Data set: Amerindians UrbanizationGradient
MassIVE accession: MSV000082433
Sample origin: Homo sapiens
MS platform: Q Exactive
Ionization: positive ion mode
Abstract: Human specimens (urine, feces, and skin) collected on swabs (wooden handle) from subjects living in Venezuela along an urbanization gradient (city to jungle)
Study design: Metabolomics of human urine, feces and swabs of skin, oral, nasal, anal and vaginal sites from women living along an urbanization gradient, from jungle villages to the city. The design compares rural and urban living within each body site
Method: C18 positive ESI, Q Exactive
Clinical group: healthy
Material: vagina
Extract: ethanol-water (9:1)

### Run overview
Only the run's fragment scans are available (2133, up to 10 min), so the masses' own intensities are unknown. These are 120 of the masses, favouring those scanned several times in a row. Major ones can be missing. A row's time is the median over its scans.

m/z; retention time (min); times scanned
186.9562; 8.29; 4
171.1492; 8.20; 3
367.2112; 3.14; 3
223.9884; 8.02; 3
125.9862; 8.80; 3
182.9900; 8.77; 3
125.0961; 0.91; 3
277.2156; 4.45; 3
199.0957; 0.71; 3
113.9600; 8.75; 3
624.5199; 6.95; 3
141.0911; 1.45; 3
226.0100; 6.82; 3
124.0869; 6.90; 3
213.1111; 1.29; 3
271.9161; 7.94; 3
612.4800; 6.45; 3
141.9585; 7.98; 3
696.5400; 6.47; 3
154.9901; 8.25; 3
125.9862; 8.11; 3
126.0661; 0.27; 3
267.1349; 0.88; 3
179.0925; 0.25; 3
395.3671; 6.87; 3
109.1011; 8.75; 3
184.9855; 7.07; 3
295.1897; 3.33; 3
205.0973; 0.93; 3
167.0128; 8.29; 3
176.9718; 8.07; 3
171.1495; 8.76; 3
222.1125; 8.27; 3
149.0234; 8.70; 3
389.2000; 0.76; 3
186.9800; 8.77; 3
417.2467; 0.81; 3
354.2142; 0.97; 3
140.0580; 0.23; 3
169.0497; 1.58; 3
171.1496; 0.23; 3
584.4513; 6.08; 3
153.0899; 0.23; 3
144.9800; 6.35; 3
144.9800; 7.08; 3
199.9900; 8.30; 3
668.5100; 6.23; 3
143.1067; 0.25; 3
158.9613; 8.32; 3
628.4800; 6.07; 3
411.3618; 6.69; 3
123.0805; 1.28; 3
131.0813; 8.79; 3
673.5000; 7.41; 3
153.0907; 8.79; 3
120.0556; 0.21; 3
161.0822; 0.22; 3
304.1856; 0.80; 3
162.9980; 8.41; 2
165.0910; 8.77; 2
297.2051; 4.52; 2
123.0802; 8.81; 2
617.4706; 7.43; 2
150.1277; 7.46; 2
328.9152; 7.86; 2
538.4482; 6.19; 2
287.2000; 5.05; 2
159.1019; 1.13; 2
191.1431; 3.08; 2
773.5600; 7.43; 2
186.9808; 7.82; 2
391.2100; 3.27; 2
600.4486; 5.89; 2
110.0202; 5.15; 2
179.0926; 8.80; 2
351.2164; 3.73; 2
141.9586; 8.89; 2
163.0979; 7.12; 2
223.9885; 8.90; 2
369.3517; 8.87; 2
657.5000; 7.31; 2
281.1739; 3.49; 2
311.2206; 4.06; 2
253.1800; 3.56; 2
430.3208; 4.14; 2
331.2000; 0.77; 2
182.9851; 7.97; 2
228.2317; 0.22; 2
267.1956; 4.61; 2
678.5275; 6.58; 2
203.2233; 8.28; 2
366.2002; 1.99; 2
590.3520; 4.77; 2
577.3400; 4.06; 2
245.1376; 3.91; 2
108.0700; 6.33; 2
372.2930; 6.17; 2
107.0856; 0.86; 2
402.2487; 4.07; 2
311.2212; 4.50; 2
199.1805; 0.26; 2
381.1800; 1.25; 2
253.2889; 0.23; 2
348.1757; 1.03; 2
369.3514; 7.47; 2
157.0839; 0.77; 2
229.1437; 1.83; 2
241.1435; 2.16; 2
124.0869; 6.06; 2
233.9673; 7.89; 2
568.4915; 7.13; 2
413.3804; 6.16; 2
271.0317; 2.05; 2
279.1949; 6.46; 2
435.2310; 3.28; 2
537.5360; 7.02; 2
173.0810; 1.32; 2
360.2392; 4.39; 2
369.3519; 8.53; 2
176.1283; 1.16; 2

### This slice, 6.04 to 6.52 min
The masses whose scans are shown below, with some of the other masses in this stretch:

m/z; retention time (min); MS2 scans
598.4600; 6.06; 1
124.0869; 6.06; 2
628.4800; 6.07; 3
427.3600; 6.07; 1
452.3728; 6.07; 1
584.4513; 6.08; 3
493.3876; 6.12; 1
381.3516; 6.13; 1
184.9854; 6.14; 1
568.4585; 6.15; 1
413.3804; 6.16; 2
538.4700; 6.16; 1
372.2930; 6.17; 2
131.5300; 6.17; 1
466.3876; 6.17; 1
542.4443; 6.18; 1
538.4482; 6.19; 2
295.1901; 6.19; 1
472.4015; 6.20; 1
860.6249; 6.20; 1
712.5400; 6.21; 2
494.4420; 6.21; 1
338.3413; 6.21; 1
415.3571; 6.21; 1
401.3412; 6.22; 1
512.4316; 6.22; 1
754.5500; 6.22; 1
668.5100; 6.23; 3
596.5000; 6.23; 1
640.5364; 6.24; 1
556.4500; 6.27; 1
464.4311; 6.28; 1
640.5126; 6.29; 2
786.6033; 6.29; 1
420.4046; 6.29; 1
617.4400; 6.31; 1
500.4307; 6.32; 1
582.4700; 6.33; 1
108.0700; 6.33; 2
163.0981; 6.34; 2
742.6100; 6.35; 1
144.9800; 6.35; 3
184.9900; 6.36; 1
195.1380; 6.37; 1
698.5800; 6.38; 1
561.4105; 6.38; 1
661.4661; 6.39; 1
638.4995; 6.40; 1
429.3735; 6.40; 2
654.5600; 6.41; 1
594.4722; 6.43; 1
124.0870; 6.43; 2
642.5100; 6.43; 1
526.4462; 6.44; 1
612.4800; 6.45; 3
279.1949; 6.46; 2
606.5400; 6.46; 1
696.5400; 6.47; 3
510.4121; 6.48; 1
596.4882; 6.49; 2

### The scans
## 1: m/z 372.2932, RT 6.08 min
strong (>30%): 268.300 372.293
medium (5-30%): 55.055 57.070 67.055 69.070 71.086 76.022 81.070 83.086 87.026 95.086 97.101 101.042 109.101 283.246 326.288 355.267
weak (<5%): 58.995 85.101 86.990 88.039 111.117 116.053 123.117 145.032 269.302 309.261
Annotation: Ion C21H42NO2S+, likely [M+H]+ of C21H41NO2S; structure open. Confidence 0.92. Likely class: Carboxylic acids and derivatives.
Fragment ions: 55.055: C4H7+; 57.070: C4H9+; 58.995: C2H3S+; 67.055: C5H7+; 69.070: C5H9+; 71.086: C5H11+; 76.022: C2H6NS+; 81.070: C6H9+; 83.086: C6H11+; 85.101: C6H13+; 86.990: C3H3OS+; 87.026: C4H7S+; 88.039: C3H6NO2+; 95.086: C7H11+; 97.101: C7H13+; 101.042: C5H9S+; 109.101: C8H13+; 111.117: C8H15+; 116.053: C5H10NS+; 123.117: C9H15+; 145.032: C6H9O2S+; 268.300: C18H38N+; 283.246: C18H35S+ (loss of C3H7NO2); 309.261: C20H37S+ (loss of CH5NO2); 326.288: C20H40NS+ (loss of CH2O2); 355.267: C21H39O2S+ (loss of NH3); 372.293: precursor
Candidates for C21H41NO2S [M+H]+, with the chance of each: CCCCCCCCCCCCCCCCCC1NC(C(=O)O)CS1 (in silico), p=0.20; other, p=0.80

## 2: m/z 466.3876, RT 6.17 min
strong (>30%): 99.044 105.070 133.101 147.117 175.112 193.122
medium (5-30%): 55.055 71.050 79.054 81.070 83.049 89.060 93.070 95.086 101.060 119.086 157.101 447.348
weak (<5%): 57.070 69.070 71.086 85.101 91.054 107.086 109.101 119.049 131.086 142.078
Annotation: Ion C28H52NO4+, likely [M+NH4]+ of C28H48O4; structure open. Confidence 0.96.
Fragment ions: 55.055: C4H7+; 71.050: C4H7O+; 71.086: C5H11+; 79.054: C6H7+; 81.070: C6H9+; 83.049: C5H7O+; 93.070: C7H9+; 95.086: C7H11+; 99.044: C5H7O2+; 101.060: C5H9O2+; 105.070: C8H9+; 107.086: C8H11+; 119.049: C8H7O+; 119.086: C9H11+; 147.117: C11H15+; 157.101: C12H13+; 175.112: C12H15O+; 193.122: C12H17O2+

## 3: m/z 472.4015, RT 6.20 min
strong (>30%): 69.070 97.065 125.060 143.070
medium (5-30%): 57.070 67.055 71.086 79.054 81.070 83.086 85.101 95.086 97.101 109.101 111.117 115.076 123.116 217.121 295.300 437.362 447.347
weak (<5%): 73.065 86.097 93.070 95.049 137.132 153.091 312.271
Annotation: Ion C27H54NO5+, likely [M+NH4]+ of C27H50O5; structure open. Confidence 0.98. Likely class: Fatty Acyls.
Fragment ions: 57.070: C4H9+; 67.055: C5H7+; 69.070: C5H9+; 71.086: C5H11+; 79.054: C6H7+; 81.070: C6H9+; 83.086: C6H11+; 85.101: C6H13+; 93.070: C7H9+; 95.049: C6H7O+; 95.086: C7H11+; 97.065: C6H9O+; 97.101: C7H13+; 109.101: C8H13+; 111.117: C8H15+; 115.076: C6H11O2+; 123.116: C9H15+; 125.060: C7H9O2+; 137.132: C10H17+; 143.070: C7H11O3+; 153.091: C9H13O2+; 295.300: C20H39O+; 437.362: C27H49O4+ (loss of H2O + NH3)

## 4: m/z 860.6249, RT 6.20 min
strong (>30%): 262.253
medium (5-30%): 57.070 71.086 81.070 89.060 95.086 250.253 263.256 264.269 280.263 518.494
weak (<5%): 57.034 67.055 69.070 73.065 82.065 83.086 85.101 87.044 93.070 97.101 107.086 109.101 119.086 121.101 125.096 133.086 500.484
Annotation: Small ions: 95.086 C7H11+, 89.060 C4H9O2+, 81.070 C6H9+, 71.086 C5H11+, 57.070 C4H9+.

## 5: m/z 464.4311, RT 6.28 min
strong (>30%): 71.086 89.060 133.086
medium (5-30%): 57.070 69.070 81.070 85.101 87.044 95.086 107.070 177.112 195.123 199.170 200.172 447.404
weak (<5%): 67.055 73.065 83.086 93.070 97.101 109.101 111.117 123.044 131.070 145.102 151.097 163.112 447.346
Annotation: Ion C26H58NO5+, likely [M+NH4]+ of C26H54O5; structure open. Confidence 0.97.
Fragment ions: 57.070: C4H9+; 69.070: C5H9+; 71.086: C5H11+; 81.070: C6H9+; 83.086: C6H11+; 85.101: C6H13+; 87.044: C4H7O2+; 95.086: C7H11+; 97.101: C7H13+; 107.070: C4H11O3+; 131.070: C6H11O3+; 195.123: C8H19O5+; 199.170: C12H23O2+; 447.404: C26H55O5+ (loss of NH3)
Candidates for C26H54O5 [M+NH4]+, with the chance of each: 2-[2-[2-(2-octadecoxyethoxy)ethoxy]ethoxy]ethanol, CCCCCCCCCCCCCCCCCCOCCOCCOCCOCCO, p=0.46; other, p=0.54

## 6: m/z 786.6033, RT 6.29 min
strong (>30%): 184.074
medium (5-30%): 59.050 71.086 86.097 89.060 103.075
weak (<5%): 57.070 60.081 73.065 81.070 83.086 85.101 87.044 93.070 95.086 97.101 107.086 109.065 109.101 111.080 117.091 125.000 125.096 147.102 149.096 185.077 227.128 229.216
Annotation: Lipid: PC 36:2 (C44H84NO8P, [M+H]+).
Fragment ions: 57.070: C4H9+; 59.050: C3H7O+; 71.086: C5H11+; 85.101: C6H13+; 86.097: C5H12N+; 103.075: C5H11O2+; 147.102: C7H15O3+; 184.074: C5H15NO4P+

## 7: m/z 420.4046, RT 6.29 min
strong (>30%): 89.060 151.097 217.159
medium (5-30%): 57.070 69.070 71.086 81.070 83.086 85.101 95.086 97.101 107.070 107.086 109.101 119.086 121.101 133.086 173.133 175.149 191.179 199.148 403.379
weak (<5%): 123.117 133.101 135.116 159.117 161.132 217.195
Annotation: Ion C24H54NO4+, likely [M+NH4]+ of C24H50O4; structure open. Confidence 0.99. Likely class: Organooxygen compounds.
Fragment ions: 57.070: C4H9+; 69.070: C5H9+; 71.086: C5H11+; 81.070: C6H9+; 83.086: C6H11+; 85.101: C6H13+; 95.086: C7H11+; 97.101: C7H13+; 107.070: C4H11O3+; 107.086: C8H11+; 109.101: C8H13+; 119.086: C9H11+; 135.116: C10H15+; 151.097: C6H15O4+; 175.149: C13H19+; 191.179: C14H23+; 403.379: C24H51O4+ (loss of NH3)
Candidates for C24H50O4 [M+NH4]+, with the chance of each: 2-[2-(2-octadecoxyethoxy)ethoxy]ethanol, CCCCCCCCCCCCCCCCCCOCCOCCOCCO, p=0.43; other, p=0.57

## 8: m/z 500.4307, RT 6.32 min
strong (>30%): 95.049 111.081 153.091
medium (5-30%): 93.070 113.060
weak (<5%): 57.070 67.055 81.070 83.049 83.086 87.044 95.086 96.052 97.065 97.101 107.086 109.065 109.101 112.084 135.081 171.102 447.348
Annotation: Formula candidates: C29H58NO5+, score 0.77. Under C29H58NO5+: peaks explained: 153.091 C9H13O2+, 113.060 C6H9O2+, 111.081 C7H11O+, 95.049 C6H7O+, 93.070 C7H9+, 83.049 C5H7O+.

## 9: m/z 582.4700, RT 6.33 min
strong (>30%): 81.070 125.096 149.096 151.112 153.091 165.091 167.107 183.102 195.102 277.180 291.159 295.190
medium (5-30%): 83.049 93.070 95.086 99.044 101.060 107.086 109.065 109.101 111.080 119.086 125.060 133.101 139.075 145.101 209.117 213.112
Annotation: Small ions: 145.101 C11H13+, 119.086 C9H11+, 109.101 C8H13+, 107.086 C8H11+, 95.086 C7H11+, 93.070 C7H9+, 81.070 C6H9+. Formula candidates: C34H64NO6+, score 0.34.

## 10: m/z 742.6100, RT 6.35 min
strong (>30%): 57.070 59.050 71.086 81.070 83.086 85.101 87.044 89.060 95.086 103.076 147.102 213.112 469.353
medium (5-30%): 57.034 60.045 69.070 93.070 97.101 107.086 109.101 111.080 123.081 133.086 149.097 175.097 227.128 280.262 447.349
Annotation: Small ions: 149.097 C10H13O+, 109.101 C8H13+, 107.086 C8H11+, 97.101 C7H13+, 95.086 C7H11+, 93.070 C7H9+, 89.060 C4H9O2+, 87.044 C4H7O2+, 85.101 C6H13+, 83.086 C6H11+, 81.070 C6H9+, 71.086 C5H11+, 69.070 C5H9+, 60.045 C2H6NO+, 59.050 C3H7O+, 57.070 C4H9+, 57.034 C3H5O+. Commonly read as 89.060 (polyethylene glycol unit), though other structures fit.

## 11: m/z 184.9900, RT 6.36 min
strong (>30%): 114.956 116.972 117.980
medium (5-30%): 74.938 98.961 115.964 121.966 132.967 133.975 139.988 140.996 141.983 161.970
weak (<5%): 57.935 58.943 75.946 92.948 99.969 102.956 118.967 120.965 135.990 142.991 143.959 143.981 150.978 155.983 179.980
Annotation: Reads as inorganic or metal-containing ion. Confidence 0.80.

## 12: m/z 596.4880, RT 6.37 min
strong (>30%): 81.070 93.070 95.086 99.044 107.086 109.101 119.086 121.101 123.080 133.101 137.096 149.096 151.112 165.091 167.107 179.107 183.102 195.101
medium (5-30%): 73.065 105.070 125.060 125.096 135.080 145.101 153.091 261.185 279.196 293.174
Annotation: Ion C35H66NO6+, likely [M+NH4]+ of C35H62O6; structure open. This scan alone may not settle the call. Confidence 0.80.
Fragment ions: 73.065: C4H9O+; 81.070: C6H9+; 93.070: C7H9+; 95.086: C7H11+; 99.044: C5H7O2+; 105.070: C8H9+; 107.086: C8H11+; 109.101: C8H13+; 119.086: C9H11+; 125.060: C7H9O2+; 135.080: C9H11O+; 137.096: C9H13O+; 145.101: C11H13+; 149.096: C10H13O+; 151.112: C10H15O+; 153.091: C9H13O2+; 165.091: C10H13O2+; 167.107: C10H15O2+; 179.107: C11H15O2+; 183.102: C10H15O3+; 195.101: C11H15O3+; 261.185: C17H25O2+; 279.196: C17H27O3+; 293.174: C17H25O4+

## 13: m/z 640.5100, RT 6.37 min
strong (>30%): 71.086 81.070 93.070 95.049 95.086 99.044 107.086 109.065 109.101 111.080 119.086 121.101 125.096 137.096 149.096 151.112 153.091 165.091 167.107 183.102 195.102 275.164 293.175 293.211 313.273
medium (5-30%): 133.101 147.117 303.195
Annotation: Small ions: 147.117 C11H15+, 119.086 C9H11+, 109.101 C8H13+, 107.086 C8H11+, 95.086 C7H11+, 93.070 C7H9+, 81.070 C6H9+, 71.086 C5H11+.

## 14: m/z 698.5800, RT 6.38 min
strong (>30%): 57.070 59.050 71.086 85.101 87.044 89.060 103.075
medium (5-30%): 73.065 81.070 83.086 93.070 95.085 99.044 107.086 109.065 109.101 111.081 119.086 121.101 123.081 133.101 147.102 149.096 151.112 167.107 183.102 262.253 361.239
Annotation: Tentative composition C37H80NO10+. Confidence 0.67.
Fragment ions: 57.070: C4H9+; 59.050: C3H7O+; 71.086: C5H11+; 73.065: C4H9O+; 81.070: C6H9+; 83.086: C6H11+; 85.101: C6H13+; 87.044: C4H7O2+; 93.070: C7H9+; 95.085: C7H11+; 99.044: C5H7O2+; 103.075: C5H11O2+; 107.086: C8H11+; 109.065: C7H9O+; 109.101: C8H13+; 111.081: C7H11O+; 119.086: C9H11+; 147.102: C7H15O3+; 149.096: C10H13O+; 151.112: C10H15O+; 167.107: C10H15O2+; 183.102: C10H15O3+; 262.253: C18H32N+; 361.239: C22H33O4+
Candidates for C37H76O10 [M+NH4]+, with the chance of each: CCCCCCCCCCCCCCCCCCOCCOCCOCCOCCOCCOCCOCCOCCOCCOC, p=0.38; other, p=0.62

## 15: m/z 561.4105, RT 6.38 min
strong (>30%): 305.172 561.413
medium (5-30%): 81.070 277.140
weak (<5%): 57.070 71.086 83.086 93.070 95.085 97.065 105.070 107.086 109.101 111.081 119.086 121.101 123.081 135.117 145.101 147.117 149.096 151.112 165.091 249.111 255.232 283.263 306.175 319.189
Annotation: Tentative composition C32H58NaO6+. This scan alone may not settle the call. Confidence 0.73.
Fragment ions: 57.070: C4H9+; 81.070: C6H9+; 95.085: C7H11+; 107.086: C8H11+; 119.086: C9H11+; 149.096: C10H13O+; 277.140: C14H22NaO4+; 283.263: C18H35O2+; 305.172: C16H26NaO4+; 561.413: precursor

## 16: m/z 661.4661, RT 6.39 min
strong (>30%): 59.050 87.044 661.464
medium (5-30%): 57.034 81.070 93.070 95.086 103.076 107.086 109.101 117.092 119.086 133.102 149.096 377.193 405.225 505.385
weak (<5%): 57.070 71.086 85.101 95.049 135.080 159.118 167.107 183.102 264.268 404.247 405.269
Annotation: Ion C37H66NaO8+, likely [M+Na]+ of C37H66O8; structure open. Another ion of the same compound would help confirm this. Confidence 0.80.
Fragment ions: 57.034: C3H5O+; 57.070: C4H9+; 59.050: C3H7O+; 71.086: C5H11+; 81.070: C6H9+; 85.101: C6H13+; 87.044: C4H7O2+; 93.070: C7H9+; 95.049: C6H7O+; 95.086: C7H11+; 103.076: C5H11O2+; 107.086: C8H11+; 109.101: C8H13+; 117.092: C6H13O2+; 119.086: C9H11+; 135.080: C9H11O+; 149.096: C10H13O+; 159.118: C12H15+; 167.107: C10H15O2+; 183.102: C10H15O3+; 377.193: C19H30NaO6+; 405.225: C21H34NaO6+; 505.385: C29H54NaO5+; 661.464: precursor

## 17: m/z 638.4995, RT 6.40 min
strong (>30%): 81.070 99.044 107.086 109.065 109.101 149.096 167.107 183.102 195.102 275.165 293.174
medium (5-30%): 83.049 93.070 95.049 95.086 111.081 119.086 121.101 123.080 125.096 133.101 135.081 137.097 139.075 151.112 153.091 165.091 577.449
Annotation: Tentative composition C37H68NO7+. Confidence 0.59.
Fragment ions: 81.070: C6H9+; 83.049: C5H7O+; 93.070: C7H9+; 95.049: C6H7O+; 95.086: C7H11+; 99.044: C5H7O2+; 107.086: C8H11+; 109.065: C7H9O+; 109.101: C8H13+; 111.081: C7H11O+; 119.086: C9H11+; 135.081: C9H11O+; 137.097: C9H13O+; 139.075: C8H11O2+; 149.096: C10H13O+; 151.112: C10H15O+; 153.091: C9H13O2+; 165.091: C10H13O2+; 167.107: C10H15O2+; 183.102: C10H15O3+; 195.102: C11H15O3+; 275.165: C17H23O3+; 293.174: C17H25O4+; 577.449: C35H61O6+ (loss of C2H7NO)

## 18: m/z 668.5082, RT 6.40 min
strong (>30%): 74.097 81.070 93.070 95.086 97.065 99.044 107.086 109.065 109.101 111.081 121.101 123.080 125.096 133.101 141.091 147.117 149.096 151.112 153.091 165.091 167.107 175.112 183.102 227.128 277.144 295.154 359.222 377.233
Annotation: Tentative composition C38H70NO8+. Confidence 0.78.
Fragment ions: 81.070: C6H9+; 93.070: C7H9+; 95.086: C7H11+; 97.065: C6H9O+; 99.044: C5H7O2+; 107.086: C8H11+; 109.065: C7H9O+; 109.101: C8H13+; 111.081: C7H11O+; 141.091: C8H13O2+; 147.117: C11H15+; 149.096: C10H13O+; 151.112: C10H15O+; 153.091: C9H13O2+; 165.091: C10H13O2+; 167.107: C10H15O2+; 175.112: C12H15O+; 183.102: C10H15O3+; 227.128: C12H19O4+; 277.144: C16H21O4+; 295.154: C16H23O5+; 359.222: C22H31O4+

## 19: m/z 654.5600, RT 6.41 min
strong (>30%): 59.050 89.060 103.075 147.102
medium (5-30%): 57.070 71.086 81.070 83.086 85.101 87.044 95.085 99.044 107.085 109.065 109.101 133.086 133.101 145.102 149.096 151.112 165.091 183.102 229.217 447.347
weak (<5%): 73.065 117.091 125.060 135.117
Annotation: Small ions: 145.102 C11H13+, 109.101 C8H13+, 107.085 C8H11+, 95.085 C7H11+, 89.060 C4H9O2+, 87.044 C4H7O2+, 85.101 C6H13+, 83.086 C6H11+, 81.070 C6H9+, 71.086 C5H11+, 59.050 C3H7O+, 57.070 C4H9+. Commonly read as 89.060 (polyethylene glycol unit), though other structures fit.

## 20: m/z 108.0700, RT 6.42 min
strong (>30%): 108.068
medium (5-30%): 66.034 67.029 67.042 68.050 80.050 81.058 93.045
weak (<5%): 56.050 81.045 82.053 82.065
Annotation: Small ions: 93.045 C5H5N2+, 81.045 C4H5N2+, 80.050 C5H6N+, 68.050 C4H6N+, 67.029 C3H3N2+, 66.034 C4H4N+.

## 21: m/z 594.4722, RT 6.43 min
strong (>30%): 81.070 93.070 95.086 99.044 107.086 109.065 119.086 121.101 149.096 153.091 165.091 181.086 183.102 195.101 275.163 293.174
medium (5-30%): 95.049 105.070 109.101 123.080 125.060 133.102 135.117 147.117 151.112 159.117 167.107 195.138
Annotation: Ion C35H64NO6+, likely [M+NH4]+ of C35H60O6; structure open. This scan alone may not settle the call. Confidence 0.77.
Fragment ions: 81.070: C6H9+; 93.070: C7H9+; 95.049: C6H7O+; 95.086: C7H11+; 99.044: C5H7O2+; 105.070: C8H9+; 107.086: C8H11+; 109.065: C7H9O+; 109.101: C8H13+; 119.086: C9H11+; 125.060: C7H9O2+; 135.117: C10H15+; 147.117: C11H15+; 149.096: C10H13O+; 151.112: C10H15O+; 153.091: C9H13O2+; 159.117: C12H15+; 165.091: C10H13O2+; 167.107: C10H15O2+; 181.086: C10H13O3+; 183.102: C10H15O3+; 195.101: C11H15O3+; 195.138: C12H19O2+; 275.163: C17H23O3+; 293.174: C17H25O4+

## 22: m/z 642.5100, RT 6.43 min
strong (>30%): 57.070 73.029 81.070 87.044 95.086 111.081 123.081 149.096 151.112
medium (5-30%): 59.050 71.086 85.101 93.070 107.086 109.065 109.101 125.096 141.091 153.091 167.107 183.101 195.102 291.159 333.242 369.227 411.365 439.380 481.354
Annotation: Small ions: 149.096 C10H13O+, 109.101 C8H13+, 107.086 C8H11+, 95.086 C7H11+, 93.070 C7H9+, 87.044 C4H7O2+, 85.101 C6H13+, 81.070 C6H9+, 73.029 C3H5O2+, 71.086 C5H11+, 59.050 C3H7O+, 57.070 C4H9+.

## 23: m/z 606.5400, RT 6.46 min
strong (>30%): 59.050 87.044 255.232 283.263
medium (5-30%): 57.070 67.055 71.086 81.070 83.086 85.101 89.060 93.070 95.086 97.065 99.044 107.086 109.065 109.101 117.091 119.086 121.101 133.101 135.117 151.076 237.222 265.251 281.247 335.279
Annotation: Small ions: 135.117 C10H15+, 119.086 C9H11+, 109.101 C8H13+, 107.086 C8H11+, 95.086 C7H11+, 93.070 C7H9+, 89.060 C4H9O2+, 87.044 C4H7O2+, 85.101 C6H13+, 83.086 C6H11+, 81.070 C6H9+, 71.086 C5H11+, 67.055 C5H7+, 59.050 C3H7O+, 57.070 C4H9+. Commonly read as 89.060 (polyethylene glycol unit), though other structures fit.

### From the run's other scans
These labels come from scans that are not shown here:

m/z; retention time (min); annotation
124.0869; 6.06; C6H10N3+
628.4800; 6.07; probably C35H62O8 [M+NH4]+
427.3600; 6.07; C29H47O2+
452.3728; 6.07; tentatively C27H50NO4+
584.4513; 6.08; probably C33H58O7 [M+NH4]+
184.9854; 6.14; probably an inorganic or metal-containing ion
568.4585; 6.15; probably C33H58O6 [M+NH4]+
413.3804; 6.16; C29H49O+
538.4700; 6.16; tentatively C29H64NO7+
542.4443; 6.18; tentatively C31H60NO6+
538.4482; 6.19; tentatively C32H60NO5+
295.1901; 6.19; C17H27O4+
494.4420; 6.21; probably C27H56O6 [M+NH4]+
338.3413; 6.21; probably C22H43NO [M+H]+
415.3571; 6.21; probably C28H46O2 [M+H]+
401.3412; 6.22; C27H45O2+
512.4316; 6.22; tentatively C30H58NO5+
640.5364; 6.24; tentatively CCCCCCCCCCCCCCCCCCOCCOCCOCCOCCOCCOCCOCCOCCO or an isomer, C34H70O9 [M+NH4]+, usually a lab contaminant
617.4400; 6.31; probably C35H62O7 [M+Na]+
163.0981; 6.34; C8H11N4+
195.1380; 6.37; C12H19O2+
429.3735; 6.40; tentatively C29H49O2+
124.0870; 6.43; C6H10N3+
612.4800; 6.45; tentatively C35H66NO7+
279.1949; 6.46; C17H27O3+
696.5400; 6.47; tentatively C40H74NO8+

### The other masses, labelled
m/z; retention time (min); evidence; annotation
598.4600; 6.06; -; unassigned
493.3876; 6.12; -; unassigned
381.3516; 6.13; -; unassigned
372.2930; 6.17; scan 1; probably C21H41NO2S [M+H]+
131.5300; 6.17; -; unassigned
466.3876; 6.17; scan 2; probably C28H48O4 [M+NH4]+
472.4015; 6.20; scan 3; probably C27H50O5 [M+NH4]+
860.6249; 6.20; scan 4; unassigned
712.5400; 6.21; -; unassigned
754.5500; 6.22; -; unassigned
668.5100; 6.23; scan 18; tentatively C38H70NO8+
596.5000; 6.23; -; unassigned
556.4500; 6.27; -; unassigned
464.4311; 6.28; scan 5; probably C26H54O5 [M+NH4]+
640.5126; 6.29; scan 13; unassigned
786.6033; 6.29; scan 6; PC 36:2, C44H84NO8P [M+H]+
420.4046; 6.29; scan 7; probably C24H50O4 [M+NH4]+
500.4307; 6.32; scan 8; unassigned
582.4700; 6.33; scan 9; unassigned
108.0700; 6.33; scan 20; unassigned
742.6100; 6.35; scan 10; unassigned
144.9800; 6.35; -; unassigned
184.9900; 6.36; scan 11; probably an inorganic or metal-containing ion
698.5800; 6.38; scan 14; tentatively C37H80NO10+
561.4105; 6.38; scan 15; tentatively C32H58NaO6+
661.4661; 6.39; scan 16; probably C37H66O8 [M+Na]+
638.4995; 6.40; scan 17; tentatively C37H68NO7+
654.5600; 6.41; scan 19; unassigned
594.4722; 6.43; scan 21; probably C35H60O6 [M+NH4]+
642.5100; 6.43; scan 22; unassigned
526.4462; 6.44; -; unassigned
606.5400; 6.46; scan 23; unassigned
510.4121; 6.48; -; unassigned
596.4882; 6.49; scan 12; probably C35H62O6 [M+NH4]+